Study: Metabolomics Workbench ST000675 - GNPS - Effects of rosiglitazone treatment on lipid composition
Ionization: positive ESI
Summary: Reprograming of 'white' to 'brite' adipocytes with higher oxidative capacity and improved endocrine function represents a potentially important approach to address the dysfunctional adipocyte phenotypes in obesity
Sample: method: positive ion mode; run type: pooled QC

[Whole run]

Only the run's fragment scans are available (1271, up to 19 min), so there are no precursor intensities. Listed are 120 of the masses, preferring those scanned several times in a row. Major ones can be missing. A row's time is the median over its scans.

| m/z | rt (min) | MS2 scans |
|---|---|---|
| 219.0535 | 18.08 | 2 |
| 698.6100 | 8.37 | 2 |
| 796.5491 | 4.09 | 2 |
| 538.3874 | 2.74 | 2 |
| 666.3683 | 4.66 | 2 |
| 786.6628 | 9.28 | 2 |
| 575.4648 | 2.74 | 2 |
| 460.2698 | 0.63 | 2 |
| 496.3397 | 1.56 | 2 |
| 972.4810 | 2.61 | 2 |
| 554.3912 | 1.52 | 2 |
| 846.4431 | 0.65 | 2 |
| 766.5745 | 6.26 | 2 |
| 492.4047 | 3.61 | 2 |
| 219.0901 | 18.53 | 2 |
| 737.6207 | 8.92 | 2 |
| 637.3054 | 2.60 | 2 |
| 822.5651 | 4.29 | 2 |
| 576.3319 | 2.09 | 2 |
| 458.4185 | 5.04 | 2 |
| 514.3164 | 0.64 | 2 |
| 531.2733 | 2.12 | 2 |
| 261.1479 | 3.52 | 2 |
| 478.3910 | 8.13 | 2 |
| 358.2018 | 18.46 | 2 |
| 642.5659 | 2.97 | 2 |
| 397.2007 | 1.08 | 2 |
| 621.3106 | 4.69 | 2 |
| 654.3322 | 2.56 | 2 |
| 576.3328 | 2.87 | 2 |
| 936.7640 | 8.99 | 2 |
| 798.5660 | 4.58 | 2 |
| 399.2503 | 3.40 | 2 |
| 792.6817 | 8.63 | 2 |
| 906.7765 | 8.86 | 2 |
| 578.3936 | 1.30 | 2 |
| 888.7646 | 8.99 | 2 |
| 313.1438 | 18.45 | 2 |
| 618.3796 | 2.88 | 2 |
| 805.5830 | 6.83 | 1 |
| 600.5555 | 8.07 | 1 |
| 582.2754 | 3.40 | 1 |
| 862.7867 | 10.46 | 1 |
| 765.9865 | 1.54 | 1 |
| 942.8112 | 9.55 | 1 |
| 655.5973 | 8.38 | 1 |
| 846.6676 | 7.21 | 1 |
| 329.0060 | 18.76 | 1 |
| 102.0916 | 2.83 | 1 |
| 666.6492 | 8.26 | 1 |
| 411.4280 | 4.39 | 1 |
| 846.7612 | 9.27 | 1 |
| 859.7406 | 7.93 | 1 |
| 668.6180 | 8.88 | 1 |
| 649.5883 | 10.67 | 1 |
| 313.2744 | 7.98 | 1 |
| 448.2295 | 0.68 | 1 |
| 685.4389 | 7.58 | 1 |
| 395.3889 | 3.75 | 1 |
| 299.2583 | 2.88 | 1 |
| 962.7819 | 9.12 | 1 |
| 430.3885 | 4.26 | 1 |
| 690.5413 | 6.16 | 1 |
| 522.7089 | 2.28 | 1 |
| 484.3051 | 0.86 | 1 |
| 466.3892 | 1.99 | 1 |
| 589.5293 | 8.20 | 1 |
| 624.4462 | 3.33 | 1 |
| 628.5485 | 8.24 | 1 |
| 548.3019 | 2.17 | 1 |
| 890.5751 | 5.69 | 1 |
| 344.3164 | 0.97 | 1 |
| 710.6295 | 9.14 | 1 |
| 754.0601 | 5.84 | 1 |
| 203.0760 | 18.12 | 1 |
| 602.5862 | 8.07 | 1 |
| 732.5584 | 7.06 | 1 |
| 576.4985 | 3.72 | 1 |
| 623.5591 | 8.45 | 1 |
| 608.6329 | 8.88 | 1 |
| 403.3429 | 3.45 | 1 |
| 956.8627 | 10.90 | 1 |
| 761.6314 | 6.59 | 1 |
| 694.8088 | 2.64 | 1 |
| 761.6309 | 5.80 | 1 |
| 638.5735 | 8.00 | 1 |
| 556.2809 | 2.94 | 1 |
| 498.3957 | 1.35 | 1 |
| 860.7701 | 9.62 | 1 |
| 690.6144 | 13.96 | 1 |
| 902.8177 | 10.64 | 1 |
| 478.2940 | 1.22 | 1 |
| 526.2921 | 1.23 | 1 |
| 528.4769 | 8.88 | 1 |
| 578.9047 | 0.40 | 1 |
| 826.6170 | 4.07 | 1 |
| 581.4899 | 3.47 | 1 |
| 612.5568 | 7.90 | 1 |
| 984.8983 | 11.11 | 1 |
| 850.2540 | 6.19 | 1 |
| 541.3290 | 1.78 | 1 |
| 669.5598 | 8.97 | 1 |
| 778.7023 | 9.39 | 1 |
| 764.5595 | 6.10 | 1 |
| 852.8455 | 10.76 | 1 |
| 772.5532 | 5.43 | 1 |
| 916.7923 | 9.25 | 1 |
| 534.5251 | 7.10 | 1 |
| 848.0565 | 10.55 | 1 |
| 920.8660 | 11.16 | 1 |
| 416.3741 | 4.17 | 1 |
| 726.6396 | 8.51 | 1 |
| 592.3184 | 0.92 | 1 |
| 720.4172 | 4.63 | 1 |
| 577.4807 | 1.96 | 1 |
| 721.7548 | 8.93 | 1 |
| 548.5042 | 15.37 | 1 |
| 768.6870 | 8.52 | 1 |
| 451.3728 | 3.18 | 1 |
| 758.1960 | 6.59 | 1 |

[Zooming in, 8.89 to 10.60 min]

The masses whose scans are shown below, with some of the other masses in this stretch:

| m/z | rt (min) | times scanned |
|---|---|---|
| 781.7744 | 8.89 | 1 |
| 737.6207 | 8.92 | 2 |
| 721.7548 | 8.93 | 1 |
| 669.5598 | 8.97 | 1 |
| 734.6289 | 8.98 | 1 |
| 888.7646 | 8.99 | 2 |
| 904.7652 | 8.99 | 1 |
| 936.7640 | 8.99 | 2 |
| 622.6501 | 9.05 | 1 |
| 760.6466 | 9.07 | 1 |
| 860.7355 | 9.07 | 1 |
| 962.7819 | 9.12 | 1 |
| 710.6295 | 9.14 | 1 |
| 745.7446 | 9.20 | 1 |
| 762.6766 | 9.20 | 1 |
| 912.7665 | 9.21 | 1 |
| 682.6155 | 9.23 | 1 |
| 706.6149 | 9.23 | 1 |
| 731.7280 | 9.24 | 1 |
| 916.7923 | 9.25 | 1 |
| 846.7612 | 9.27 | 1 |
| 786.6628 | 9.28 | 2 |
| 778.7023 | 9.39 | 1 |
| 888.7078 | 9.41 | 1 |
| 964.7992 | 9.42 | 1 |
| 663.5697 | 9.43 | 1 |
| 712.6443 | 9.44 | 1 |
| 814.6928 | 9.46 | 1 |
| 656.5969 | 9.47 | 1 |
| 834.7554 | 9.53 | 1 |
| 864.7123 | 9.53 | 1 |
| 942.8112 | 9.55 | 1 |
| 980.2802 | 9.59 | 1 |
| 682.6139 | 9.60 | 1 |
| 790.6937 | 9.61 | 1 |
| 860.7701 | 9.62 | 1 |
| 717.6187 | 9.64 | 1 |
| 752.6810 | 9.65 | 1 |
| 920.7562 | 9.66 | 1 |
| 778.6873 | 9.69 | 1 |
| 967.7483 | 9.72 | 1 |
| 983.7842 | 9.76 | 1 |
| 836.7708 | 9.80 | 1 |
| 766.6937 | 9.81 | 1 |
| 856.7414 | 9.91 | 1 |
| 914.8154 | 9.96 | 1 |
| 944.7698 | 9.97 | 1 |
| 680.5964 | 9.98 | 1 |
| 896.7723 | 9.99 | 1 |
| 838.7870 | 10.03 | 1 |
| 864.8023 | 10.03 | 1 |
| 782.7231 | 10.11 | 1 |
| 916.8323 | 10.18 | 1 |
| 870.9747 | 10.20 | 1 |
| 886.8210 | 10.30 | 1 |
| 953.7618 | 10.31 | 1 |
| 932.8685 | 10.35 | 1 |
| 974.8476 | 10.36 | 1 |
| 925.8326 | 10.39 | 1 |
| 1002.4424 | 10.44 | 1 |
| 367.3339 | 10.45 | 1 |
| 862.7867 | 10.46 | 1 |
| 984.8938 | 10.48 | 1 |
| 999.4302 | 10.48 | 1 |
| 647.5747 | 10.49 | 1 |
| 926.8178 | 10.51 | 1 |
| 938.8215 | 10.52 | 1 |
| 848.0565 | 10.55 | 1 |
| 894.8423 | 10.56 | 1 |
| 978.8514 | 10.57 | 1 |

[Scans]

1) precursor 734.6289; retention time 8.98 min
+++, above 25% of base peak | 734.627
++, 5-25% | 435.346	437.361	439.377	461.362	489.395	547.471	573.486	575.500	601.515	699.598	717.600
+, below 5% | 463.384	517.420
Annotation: Composition C45H84NO6+; not identified further. Class: Glycerolipids.
Assigned peaks:
- m/z 734.627 precursor
- m/z 717.600 C45H81O6+ (loss of NH3)
- m/z 699.598 C45H79O5+ (loss of H2O + NH3)
- m/z 573.486 C37H65O4+
- m/z 547.471 C35H63O4+
- m/z 489.395 C31H53O4+
- m/z 461.362 C29H49O4+
- m/z 439.377 C27H51O4+
- m/z 437.361 C27H49O4+
- m/z 435.346 C27H47O4+

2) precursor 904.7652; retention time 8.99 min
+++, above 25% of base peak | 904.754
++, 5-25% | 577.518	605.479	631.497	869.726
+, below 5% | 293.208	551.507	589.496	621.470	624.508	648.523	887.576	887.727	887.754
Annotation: Tentative composition C55H102NO8+.
Assigned peaks:
- m/z 904.754 precursor
- m/z 869.726 C55H97O7+ (loss of H2O + NH3)
- m/z 648.523 C39H70NO6+
- m/z 631.497 C39H67O6+
- m/z 621.470 C37H65O7+
- m/z 605.479 C37H65O6+
- m/z 577.518 C37H69O4+

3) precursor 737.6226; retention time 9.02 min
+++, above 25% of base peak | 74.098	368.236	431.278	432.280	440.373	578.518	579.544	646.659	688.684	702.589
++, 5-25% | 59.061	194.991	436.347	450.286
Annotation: Mass differences fit H2O + NH3 to 702.589. By mass alone: 74.098 C4H12N+, 59.061 C2H7N2+.

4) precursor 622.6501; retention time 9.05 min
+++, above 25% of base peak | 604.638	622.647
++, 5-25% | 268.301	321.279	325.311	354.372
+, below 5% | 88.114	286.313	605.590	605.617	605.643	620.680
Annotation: Ion C41H84NO2+, likely [M+H]+ of C41H83NO2; structure open.
Ranked candidates for C41H83NO2 [M+H]+:
- CCCCCCCCCCCCCCCCCCCCCCC(=O)NC(C)C(O)CCCCCCCCCCCCCCC (in silico) 18%
- other 82%
Assigned peaks:
- m/z 622.647 precursor
- m/z 604.638 C41H82NO+ (loss of H2O)
- m/z 354.372 C23H48NO+
- m/z 325.311 C21H41O2+
- m/z 286.313 C18H40NO+
- m/z 268.301 C18H38N+

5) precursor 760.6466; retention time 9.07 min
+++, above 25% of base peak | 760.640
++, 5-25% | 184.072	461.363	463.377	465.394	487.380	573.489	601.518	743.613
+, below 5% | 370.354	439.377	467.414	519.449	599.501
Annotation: Formula only (level 4): ion C47H86NO6+; adduct uncertain.
Assigned peaks:
- m/z 760.640 precursor
- m/z 601.518 C39H69O4+
- m/z 599.501 C39H67O4+
- m/z 573.489 C37H65O4+
- m/z 487.380 C31H51O4+
- m/z 465.394 C29H53O4+
- m/z 463.377 C29H51O4+
- m/z 461.363 C29H49O4+
- m/z 439.377 C27H51O4+

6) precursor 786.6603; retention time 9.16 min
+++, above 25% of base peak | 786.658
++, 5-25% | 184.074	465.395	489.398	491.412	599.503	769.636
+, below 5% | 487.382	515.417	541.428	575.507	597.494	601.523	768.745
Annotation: The ion is best explained as C49H88NO6+.
Assigned peaks:
- m/z 786.658 precursor
- m/z 769.636 C49H85O6+ (loss of NH3)
- m/z 601.523 C39H69O4+
- m/z 599.503 C39H67O4+
- m/z 597.494 C39H65O4+
- m/z 575.507 C37H67O4+
- m/z 541.428 C35H57O4+
- m/z 491.412 C31H55O4+
- m/z 489.398 C31H53O4+
- m/z 487.382 C31H51O4+
- m/z 465.395 C29H53O4+

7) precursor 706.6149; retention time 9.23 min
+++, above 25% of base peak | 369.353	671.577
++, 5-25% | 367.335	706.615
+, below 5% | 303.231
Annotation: [M+NH4]+ of CE 20:4;O, C47H76O3.
Assigned peaks:
- m/z 706.615 precursor
- m/z 671.577 C47H75O2+ (loss of H2O + NH3)
- m/z 369.353 C27H45+
- m/z 367.335 C27H43+

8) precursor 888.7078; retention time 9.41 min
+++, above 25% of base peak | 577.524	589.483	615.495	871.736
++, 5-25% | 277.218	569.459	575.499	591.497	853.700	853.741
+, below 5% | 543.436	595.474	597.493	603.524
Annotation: Composition C57H94NO6+; not identified further. Class: Glycerolipids.
Assigned peaks:
- m/z 615.495 C39H67O5+
- m/z 591.497 C37H67O5+
- m/z 589.483 C37H65O5+
- m/z 569.459 C37H61O4+
- m/z 277.218 C18H29O2+

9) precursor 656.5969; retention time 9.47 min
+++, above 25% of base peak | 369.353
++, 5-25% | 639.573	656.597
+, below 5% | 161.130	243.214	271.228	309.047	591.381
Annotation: Ion C43H78NO3+, likely [M+NH4]+ of C43H74O3; structure open. Class: Steroids and steroid derivatives.
Assigned peaks:
- m/z 656.597 precursor
- m/z 639.573 C43H75O3+ (loss of NH3)
- m/z 369.353 C27H45+

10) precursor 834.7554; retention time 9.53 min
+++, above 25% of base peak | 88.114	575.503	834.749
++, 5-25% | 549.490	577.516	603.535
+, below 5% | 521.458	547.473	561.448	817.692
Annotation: Composition C52H100NO6+; not identified further. Class: Glycerolipids.
Assigned peaks:
- m/z 834.749 precursor
- m/z 603.535 C39H71O4+
- m/z 577.516 C37H69O4+
- m/z 575.503 C37H67O4+
- m/z 549.490 C35H65O4+
- m/z 547.473 C35H63O4+
- m/z 521.458 C33H61O4+

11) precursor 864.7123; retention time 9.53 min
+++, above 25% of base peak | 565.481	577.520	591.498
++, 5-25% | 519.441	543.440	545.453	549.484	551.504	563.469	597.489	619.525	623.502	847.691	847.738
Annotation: Tentative composition C55H94NO6+.
Assigned peaks:
- m/z 623.502 C41H67O4+
- m/z 597.489 C39H65O4+
- m/z 591.498 C37H67O5+
- m/z 577.520 C37H69O4+
- m/z 565.481 C35H65O5+
- m/z 563.469 C35H63O5+
- m/z 551.504 C35H67O4+
- m/z 545.453 C35H61O4+
- m/z 543.440 C35H59O4+
- m/z 519.441 C33H59O4+

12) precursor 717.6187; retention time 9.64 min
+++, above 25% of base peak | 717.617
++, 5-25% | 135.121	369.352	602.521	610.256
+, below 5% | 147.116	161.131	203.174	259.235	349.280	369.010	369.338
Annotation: Tentative composition C49H81O3+.

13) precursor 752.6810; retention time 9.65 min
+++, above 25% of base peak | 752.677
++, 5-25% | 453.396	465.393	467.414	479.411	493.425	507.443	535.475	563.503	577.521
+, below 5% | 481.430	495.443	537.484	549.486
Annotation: Composition C46H90NO6+; not identified further. Class: Glycerolipids.
Assigned peaks:
- m/z 752.677 precursor
- m/z 577.521 C37H69O4+
- m/z 563.503 C36H67O4+
- m/z 549.486 C35H65O4+
- m/z 535.475 C34H63O4+
- m/z 507.443 C32H59O4+
- m/z 495.443 C31H59O4+
- m/z 493.425 C31H57O4+
- m/z 481.430 C30H57O4+
- m/z 479.411 C30H55O4+
- m/z 467.414 C29H55O4+
- m/z 465.393 C29H53O4+
- m/z 453.396 C28H53O4+

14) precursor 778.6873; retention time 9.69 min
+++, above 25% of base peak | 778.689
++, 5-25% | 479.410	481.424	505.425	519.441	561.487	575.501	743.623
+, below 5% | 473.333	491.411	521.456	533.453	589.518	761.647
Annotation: Tentative composition C48H92NO6+.
Assigned peaks:
- m/z 778.689 precursor
- m/z 589.518 C38H69O4+
- m/z 575.501 C37H67O4+
- m/z 561.487 C36H65O4+
- m/z 533.453 C34H61O4+
- m/z 521.456 C33H61O4+
- m/z 519.441 C33H59O4+
- m/z 505.425 C32H57O4+
- m/z 491.411 C31H55O4+
- m/z 481.424 C30H57O4+
- m/z 479.410 C30H55O4+

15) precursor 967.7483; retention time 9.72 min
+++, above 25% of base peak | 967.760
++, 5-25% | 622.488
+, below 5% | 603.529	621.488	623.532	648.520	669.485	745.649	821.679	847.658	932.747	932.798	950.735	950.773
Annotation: Tentative composition C55H104N2O9P+.

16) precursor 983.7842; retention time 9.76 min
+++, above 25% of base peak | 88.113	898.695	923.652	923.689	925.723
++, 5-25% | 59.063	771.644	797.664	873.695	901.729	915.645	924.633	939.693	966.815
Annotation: Tentative composition C63H103N2O6+. Another ion of the same compound would help confirm this.
Assigned peaks:
- m/z 925.723 C61H97O6+ (loss of C2H6N2)
- m/z 901.729 C59H97O6+ (loss of C4H6N2)
- m/z 898.695 C58H92NO6+ (loss of C5H11N)
- m/z 873.695 C57H93O6+
- m/z 797.664 C51H89O6+
- m/z 771.644 C51H83N2O3+
- m/z 88.113 C5H14N+

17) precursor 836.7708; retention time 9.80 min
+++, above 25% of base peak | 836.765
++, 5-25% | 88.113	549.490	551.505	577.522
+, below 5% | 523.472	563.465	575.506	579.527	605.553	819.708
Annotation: Composition C52H102NO6+; not identified further. Class: Glycerolipids.
Assigned peaks:
- m/z 836.765 precursor
- m/z 605.553 C39H73O4+
- m/z 577.522 C37H69O4+
- m/z 551.505 C35H67O4+
- m/z 549.490 C35H65O4+
- m/z 523.472 C33H63O4+

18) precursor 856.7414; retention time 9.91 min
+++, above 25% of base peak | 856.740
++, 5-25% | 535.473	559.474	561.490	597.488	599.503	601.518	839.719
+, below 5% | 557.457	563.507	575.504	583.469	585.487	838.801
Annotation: Composition C54H98NO6+; not identified further. Class: Glycerolipids.
Assigned peaks:
- m/z 856.740 precursor
- m/z 839.719 C54H95O6+ (loss of NH3)
- m/z 601.518 C39H69O4+
- m/z 599.503 C39H67O4+
- m/z 597.488 C39H65O4+
- m/z 585.487 C38H65O4+
- m/z 583.469 C38H63O4+
- m/z 575.504 C37H67O4+
- m/z 561.490 C36H65O4+
- m/z 559.474 C36H63O4+
- m/z 557.457 C36H61O4+
- m/z 535.473 C34H63O4+

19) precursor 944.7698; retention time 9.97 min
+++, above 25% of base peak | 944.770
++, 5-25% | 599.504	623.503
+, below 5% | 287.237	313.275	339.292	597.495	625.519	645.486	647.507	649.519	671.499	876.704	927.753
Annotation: [M+NH4]+ of TG 58:10, C61H98O6 (rule-based lipid annotation). Sum composition; the individual chains are not resolved.
Assigned peaks:
- m/z 944.770 precursor
- m/z 927.753 C61H99O6+ (loss of NH3)
- m/z 876.704 C56H94NO6+ (loss of C5H8)
- m/z 671.499 C45H67O4+
- m/z 649.519 C43H69O4+
- m/z 647.507 C43H67O4+
- m/z 645.486 C43H65O4+
- m/z 625.519 C41H69O4+
- m/z 623.503 C41H67O4+
- m/z 599.504 C39H67O4+
- m/z 313.275 C19H37O3+
- m/z 287.237 C20H31O+

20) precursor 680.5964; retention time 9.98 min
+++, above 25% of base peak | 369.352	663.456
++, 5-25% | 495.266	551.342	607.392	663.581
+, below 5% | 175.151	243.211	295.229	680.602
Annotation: Ion C45H78NO3+, likely [M+NH4]+ of C45H74O3; structure open. Class: Steroids and steroid derivatives. A better scan would help confirm this.
Ranked candidates for C45H74O3 [M+NH4]+:
- CCCCCc1oc(CCCCCCC(=O)OC2CCC3(C)C(=CCC4C3CCC3(C)C(C(C)CCCC(C)C)CCC43)C2)c(C)c1C 12%
- CCCc1oc(CCCCCCCCC(=O)OC2CCC3(C)C(=CCC4C3CCC3(C)C(C(C)CCCC(C)C)CCC43)C2)c(C)c1C 9%
- other 79%
Assigned peaks:
- m/z 680.602 precursor
- m/z 369.352 C27H45+

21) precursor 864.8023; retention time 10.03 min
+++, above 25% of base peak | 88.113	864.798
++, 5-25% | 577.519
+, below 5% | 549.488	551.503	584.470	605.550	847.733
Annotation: Composition C54H106NO6+; not identified further. Class: Glycerolipids.
Assigned peaks:
- m/z 864.798 precursor
- m/z 605.550 C39H73O4+
- m/z 577.519 C37H69O4+
- m/z 551.503 C35H67O4+
- m/z 549.488 C35H65O4+

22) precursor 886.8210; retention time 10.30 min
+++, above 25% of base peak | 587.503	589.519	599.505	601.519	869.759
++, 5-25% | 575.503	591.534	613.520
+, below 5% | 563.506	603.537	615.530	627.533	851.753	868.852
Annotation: Level 4: C57H104O5 | [M+NH4]+.
Assigned peaks:
- m/z 603.537 C39H71O4+
- m/z 601.519 C39H69O4+
- m/z 591.534 C38H71O4+
- m/z 589.519 C38H69O4+
- m/z 587.503 C38H67O4+
- m/z 575.503 C37H67O4+
- m/z 563.506 C36H67O4+

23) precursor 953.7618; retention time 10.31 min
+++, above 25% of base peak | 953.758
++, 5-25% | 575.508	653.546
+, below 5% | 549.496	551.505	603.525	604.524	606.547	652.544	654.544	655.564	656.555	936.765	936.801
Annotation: Tentative composition C63H101O6+.
Assigned peaks:
- m/z 953.758 precursor
- m/z 655.564 C43H75O4+
- m/z 575.508 C37H67O4+
- m/z 551.505 C35H67O4+

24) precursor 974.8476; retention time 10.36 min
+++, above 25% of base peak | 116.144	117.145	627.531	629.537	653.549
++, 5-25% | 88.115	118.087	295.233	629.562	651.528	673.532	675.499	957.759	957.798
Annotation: By mass alone: 118.087 C5H12NO2+, 116.144 C7H18N+.

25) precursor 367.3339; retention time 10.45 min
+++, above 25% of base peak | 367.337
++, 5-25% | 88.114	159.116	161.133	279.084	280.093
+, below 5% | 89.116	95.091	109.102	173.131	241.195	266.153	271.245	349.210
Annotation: By mass alone: 161.133 C12H17+, 109.102 C8H13+.

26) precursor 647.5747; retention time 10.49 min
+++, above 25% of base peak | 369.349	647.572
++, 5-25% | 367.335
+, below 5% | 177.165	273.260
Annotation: Tentative composition C45H75O2+.

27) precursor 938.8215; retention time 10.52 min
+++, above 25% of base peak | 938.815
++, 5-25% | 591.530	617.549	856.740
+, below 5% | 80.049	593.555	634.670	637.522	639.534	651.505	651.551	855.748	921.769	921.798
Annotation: Composition C60H108NO6+; not identified further. Class: Glycerolipids.
Assigned peaks:
- m/z 938.815 precursor
- m/z 921.798 C60H105O6+ (loss of NH3)
- m/z 856.740 C54H98NO6+ (loss of C6H10)
- m/z 855.748 C55H99O6+ (loss of C5H9N)
- m/z 639.534 C42H71O4+
- m/z 637.522 C42H69O4+
- m/z 617.549 C40H73O4+

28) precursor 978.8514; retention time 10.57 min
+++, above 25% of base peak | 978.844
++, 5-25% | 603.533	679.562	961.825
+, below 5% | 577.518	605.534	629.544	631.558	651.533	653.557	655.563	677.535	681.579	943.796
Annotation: triacylglycerol; TG 60:7; C63H108O6; [M+NH4]+.
Assigned peaks:
- m/z 978.844 precursor
- m/z 961.825 C63H109O6+ (loss of NH3)
- m/z 681.579 C45H77O4+
- m/z 679.562 C45H75O4+
- m/z 655.563 C43H75O4+
- m/z 651.533 C43H71O4+
- m/z 605.534 C42H69O2+
- m/z 603.533 C39H71O4+
- m/z 577.518 C37H69O4+

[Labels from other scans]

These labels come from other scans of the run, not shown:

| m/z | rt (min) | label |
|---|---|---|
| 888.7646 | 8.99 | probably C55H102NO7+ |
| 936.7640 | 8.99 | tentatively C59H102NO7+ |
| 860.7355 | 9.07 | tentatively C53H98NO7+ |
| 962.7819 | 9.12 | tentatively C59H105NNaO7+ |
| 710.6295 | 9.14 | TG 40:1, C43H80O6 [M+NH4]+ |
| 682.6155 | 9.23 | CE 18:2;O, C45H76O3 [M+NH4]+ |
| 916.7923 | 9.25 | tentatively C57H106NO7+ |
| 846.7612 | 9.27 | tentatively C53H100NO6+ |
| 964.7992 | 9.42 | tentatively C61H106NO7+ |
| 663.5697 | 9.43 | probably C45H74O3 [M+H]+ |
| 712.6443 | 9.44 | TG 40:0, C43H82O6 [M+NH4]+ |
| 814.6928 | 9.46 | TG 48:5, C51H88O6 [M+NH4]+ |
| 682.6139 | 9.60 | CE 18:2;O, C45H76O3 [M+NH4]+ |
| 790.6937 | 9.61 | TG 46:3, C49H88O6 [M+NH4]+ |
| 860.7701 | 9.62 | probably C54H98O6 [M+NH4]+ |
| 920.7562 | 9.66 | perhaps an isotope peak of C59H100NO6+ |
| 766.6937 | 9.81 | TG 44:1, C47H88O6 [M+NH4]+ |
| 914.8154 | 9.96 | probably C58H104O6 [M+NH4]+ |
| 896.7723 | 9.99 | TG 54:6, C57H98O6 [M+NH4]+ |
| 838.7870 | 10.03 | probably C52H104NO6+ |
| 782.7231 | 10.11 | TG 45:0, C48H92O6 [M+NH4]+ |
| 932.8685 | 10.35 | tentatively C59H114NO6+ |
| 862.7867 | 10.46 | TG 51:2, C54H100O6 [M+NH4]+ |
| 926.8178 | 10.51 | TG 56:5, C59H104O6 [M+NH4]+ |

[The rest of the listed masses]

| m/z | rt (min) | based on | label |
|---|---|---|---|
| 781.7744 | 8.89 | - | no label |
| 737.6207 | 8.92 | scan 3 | no label |
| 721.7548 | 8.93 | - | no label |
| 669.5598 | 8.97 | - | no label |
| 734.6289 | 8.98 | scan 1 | C45H84NO6+ |
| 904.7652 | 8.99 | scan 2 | tentatively C55H102NO8+ |
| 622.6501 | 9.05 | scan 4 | probably C41H83NO2 [M+H]+ |
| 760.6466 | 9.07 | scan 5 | C47H86NO6+ |
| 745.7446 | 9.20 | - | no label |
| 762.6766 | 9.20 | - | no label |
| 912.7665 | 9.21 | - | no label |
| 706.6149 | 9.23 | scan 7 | CE 20:4;O, C47H76O3 [M+NH4]+ |
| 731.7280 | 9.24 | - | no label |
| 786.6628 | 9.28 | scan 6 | C49H88NO6+ |
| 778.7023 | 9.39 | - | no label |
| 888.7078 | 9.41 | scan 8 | C57H94NO6+ |
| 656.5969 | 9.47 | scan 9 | probably C43H74O3 [M+NH4]+ |
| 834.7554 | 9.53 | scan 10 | C52H100NO6+ |
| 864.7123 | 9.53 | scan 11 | tentatively C55H94NO6+ |
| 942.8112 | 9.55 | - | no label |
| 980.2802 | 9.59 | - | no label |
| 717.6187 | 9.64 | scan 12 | tentatively C49H81O3+ |
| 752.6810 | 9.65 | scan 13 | C46H90NO6+ |
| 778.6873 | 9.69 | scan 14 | tentatively C48H92NO6+ |
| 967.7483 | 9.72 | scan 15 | tentatively C55H104N2O9P+ |
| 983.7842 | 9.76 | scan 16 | tentatively C63H103N2O6+ |
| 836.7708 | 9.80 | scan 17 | C52H102NO6+ |
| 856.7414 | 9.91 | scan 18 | C54H98NO6+ |
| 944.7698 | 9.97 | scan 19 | TG 58:10, C61H98O6 [M+NH4]+ |
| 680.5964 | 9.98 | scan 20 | probably C45H74O3 [M+NH4]+ |
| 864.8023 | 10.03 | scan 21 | C54H106NO6+ |
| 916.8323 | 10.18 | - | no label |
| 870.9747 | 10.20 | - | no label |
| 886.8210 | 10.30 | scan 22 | probably C57H104O5 [M+NH4]+ |
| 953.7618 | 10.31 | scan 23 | tentatively C63H101O6+ |
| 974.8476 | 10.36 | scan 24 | no label |
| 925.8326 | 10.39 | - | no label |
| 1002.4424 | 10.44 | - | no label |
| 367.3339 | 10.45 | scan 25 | no label |
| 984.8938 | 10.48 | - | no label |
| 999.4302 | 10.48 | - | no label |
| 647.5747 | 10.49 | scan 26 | tentatively C45H75O2+ |
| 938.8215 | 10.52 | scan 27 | C60H108NO6+ |
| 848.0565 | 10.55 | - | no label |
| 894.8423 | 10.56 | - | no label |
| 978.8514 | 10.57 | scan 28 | TG 60:7, C63H108O6 [M+NH4]+ |